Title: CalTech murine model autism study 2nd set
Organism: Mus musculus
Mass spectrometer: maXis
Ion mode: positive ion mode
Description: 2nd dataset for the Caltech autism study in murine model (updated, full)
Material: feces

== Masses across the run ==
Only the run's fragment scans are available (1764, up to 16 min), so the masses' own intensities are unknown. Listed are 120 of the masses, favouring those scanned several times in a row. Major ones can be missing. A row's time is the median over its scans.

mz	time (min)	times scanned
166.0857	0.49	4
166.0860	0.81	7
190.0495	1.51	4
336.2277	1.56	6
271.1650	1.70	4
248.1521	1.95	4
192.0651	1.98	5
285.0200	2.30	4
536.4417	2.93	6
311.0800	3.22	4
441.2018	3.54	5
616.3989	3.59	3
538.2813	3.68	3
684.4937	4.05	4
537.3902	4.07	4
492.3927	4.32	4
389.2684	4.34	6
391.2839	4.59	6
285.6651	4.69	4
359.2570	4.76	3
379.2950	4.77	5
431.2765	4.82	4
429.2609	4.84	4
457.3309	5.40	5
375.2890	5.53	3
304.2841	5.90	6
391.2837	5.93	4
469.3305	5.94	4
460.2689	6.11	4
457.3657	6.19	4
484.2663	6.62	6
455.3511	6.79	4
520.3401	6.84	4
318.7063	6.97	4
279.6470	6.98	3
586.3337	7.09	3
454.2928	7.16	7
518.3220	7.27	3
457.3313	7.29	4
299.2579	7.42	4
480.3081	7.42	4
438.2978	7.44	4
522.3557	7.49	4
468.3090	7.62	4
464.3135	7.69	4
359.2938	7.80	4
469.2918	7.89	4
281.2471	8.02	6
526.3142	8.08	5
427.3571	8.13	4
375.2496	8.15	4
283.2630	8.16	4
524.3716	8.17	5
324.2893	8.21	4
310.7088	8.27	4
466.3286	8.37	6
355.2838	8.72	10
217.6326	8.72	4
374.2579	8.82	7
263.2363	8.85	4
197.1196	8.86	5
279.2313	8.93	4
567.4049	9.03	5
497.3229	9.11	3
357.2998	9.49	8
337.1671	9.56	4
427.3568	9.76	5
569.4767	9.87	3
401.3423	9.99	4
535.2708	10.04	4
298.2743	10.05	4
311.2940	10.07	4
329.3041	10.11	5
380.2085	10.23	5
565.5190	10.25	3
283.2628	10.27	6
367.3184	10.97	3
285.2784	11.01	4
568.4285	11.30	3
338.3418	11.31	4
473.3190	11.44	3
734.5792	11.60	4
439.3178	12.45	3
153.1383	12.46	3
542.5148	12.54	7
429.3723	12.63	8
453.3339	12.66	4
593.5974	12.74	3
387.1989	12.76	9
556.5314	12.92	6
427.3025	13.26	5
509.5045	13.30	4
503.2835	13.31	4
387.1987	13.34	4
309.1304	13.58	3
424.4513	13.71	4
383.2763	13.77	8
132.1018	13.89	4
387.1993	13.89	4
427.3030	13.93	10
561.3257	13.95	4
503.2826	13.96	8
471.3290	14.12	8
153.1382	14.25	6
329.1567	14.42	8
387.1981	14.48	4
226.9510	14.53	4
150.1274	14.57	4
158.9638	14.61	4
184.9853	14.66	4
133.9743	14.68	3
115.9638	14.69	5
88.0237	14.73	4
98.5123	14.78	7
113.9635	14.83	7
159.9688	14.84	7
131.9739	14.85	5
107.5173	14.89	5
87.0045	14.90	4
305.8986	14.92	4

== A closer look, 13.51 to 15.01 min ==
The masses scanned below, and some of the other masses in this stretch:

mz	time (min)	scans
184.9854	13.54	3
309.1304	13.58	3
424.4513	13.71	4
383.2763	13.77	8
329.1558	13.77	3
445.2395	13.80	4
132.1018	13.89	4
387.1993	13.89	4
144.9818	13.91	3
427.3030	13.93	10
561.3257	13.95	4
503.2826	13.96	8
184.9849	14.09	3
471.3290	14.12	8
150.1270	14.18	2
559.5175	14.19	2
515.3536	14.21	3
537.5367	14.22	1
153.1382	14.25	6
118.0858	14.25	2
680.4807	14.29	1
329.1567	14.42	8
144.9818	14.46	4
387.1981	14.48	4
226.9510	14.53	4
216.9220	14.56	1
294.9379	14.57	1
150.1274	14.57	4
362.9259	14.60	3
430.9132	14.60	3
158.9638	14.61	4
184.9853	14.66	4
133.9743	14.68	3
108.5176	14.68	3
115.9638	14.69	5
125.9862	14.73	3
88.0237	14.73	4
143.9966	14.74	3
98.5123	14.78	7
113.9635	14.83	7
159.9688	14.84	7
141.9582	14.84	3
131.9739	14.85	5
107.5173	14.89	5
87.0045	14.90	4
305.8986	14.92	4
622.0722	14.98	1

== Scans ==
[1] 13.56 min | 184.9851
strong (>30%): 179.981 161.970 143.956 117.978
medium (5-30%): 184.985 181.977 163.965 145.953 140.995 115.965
Reads as inorganic or metal-containing ion. Estimated probability 0.80.

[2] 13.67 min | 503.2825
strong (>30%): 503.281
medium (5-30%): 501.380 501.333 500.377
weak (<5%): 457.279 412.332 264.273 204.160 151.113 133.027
Precursor loses CH2O2 to 457.279. Small ions: 151.113 C10H15O+. Formula: undetermined. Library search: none.

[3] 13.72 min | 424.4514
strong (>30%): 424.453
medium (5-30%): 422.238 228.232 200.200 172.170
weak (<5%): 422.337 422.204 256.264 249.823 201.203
Tentative composition C28H58NO+.

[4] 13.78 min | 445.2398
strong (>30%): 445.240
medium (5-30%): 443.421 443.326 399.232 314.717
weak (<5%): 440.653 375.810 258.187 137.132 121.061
Tentative composition C27H30FN4O+.

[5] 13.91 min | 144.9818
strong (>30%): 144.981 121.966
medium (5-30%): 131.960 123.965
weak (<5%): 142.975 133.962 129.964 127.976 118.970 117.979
Reads as inorganic or metal-containing ion. Estimated probability 0.80.

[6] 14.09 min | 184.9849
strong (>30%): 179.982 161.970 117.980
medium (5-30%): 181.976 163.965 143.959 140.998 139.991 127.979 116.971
Reads as inorganic or metal-containing ion. Estimated probability 0.80.

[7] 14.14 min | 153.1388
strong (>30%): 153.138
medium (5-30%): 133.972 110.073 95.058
Tentative composition C9H17N2+.

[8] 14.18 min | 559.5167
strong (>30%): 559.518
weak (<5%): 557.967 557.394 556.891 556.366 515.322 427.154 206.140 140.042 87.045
The ion is C34H68N2NaO2+. Another ion of the same compound would help confirm this.

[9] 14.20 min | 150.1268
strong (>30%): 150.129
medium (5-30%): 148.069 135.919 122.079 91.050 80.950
Tentative composition C10H16N+. A better scan would help confirm this.

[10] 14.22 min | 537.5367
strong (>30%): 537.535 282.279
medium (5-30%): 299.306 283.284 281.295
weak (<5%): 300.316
Tentatively N-[2-(hexadecanoylamino)ethyl]hexadecanamide, CCCCCCCCCCCCCCCC(=O)NCCNC(=O)CCCCCCCCCCCCCCC or a related isomer (C34H68N2O2, [M+H]+). Estimated probability 0.51.
Fragment ions:
  m/z 281.295 C18H37N2+
  m/z 282.279 C18H36NO+
  m/z 299.306 C18H39N2O+
  m/z 537.535 C34H69N2O2+ (precursor)
Structure candidates for C34H68N2O2 [M+H]+, most likely first:
  N-[2-(hexadecanoylamino)ethyl]hexadecanamide, CCCCCCCCCCCCCCCC(=O)NCCNC(=O)CCCCCCCCCCCCCCC, p=0.40
  other, p=0.60

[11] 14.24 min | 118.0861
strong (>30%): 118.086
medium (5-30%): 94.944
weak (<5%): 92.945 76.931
Tentative composition C5H12NO2+.

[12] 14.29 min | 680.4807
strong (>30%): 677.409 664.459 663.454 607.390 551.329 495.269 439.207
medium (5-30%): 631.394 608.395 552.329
[M+NH4]+ of C42H63O4P; probably Tris(2,4-di-tert-butylphenyl)phosphate, CC(C)(C)c1ccc(OP(=O)(Oc2ccc(C(C)(C)C)cc2C(C)(C)C)Oc2ccc(C(C)(C)C)cc2C(C)(C)C)c(C(C)(C)C)c1 or a near isomer. Estimated probability 0.82.
Fragment ions:
  m/z 439.207 C26H32O4P+
  m/z 495.269 C30H40O4P+
  m/z 551.329 C34H48O4P+
  m/z 552.329 C33H47NO4P+
  m/z 607.390 C38H56O4P+ (loss of C4H11N)
  m/z 608.395 C38H57O4P+•
  m/z 663.454 C42H64O4P+ (loss of NH3)
Structure candidates for C42H63O4P [M+NH4]+, most likely first:
  Tris(2,4-di-tert-butylphenyl)phosphate, CC(C)(C)c1ccc(OP(=O)(Oc2ccc(C(C)(C)C)cc2C(C)(C)C)Oc2ccc(C(C)(C)C)cc2C(C)(C)C)c(C(C)(C)C)c1, p=0.38
  other, p=0.62

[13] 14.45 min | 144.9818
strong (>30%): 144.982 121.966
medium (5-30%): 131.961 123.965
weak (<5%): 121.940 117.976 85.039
Reads as inorganic or metal-containing ion. Estimated probability 0.80.

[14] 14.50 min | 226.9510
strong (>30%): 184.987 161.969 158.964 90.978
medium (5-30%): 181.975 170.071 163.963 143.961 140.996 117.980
Reads as salt cluster ion. Estimated probability 0.80.

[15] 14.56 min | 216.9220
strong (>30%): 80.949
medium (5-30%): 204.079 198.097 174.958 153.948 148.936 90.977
Likely salt cluster ion: C2H2O4ClNa4+. Estimated probability 0.97.

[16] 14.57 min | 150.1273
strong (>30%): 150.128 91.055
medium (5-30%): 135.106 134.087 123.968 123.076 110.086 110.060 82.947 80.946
Tentative composition C10H16N+.

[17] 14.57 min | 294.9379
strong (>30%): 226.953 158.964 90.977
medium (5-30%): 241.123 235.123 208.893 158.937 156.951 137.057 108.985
Reads as salt cluster ion. Estimated probability 0.80.

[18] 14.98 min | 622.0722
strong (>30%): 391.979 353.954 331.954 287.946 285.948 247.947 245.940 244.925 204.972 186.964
Formula candidates: C17H26N3O18P2+, score 0.09. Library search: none.

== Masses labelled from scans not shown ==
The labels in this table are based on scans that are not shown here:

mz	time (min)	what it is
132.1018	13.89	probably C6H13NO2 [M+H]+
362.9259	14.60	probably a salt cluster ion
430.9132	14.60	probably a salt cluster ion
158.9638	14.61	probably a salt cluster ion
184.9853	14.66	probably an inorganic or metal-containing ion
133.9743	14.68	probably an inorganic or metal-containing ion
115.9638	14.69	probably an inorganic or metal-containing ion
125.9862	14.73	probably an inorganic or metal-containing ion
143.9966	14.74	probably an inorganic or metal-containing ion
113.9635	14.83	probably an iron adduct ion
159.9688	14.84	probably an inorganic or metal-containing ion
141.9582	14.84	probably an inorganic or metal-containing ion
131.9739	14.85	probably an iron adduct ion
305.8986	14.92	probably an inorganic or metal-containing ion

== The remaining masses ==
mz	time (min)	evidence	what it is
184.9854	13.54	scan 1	probably an inorganic or metal-containing ion
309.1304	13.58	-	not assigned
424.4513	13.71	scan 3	tentatively C28H58NO+
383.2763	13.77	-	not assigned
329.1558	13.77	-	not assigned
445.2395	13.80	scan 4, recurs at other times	tentatively C27H30FN4O+ (perhaps background, or a peak's tail)
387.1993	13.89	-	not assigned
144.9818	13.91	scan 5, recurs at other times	probably an inorganic or metal-containing ion (perhaps background, or a peak's tail)
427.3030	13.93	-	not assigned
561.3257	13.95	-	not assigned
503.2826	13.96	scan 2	not assigned
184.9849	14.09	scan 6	probably an inorganic or metal-containing ion
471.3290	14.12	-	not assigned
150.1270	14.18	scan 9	tentatively C10H16N+
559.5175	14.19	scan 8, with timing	probably [M+Na]+ of the molecule that gives 537.5367 (tentatively N-[2-(hexadecanoylamino)ethyl]hexadecanamide or an isomer), usually a lab contaminant
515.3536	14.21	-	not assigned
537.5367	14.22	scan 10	tentatively N-[2-(hexadecanoylamino)ethyl]hexadecanamide or an isomer, C34H68N2O2 [M+H]+, usually a lab contaminant
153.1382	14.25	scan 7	tentatively C9H17N2+
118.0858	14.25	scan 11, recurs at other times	tentatively C5H12NO2+ (perhaps background, or a peak's tail)
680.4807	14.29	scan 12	likely Tris(2,4-di-tert-butylphenyl)phosphate or an isomer, C42H63O4P [M+NH4]+, usually a lab contaminant
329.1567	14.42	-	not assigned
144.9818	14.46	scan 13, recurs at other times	probably an inorganic or metal-containing ion (perhaps background, or a peak's tail)
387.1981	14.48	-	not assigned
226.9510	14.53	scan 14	probably a salt cluster ion
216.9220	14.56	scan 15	probably a salt cluster ion
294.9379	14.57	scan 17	probably a salt cluster ion
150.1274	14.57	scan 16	tentatively C10H16N+
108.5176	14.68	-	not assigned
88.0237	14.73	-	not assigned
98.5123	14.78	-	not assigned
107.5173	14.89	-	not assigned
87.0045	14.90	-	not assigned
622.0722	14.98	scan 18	not assigned

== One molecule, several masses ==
- At 14.22 min, 2 masses probably come from one molecule, tentatively N-[2-(hexadecanoylamino)ethyl]hexadecanamide or an isomer (C34H68N2O2), usually a lab contaminant: 537.5367 [M+H]+ and 559.5175 [M+Na]+.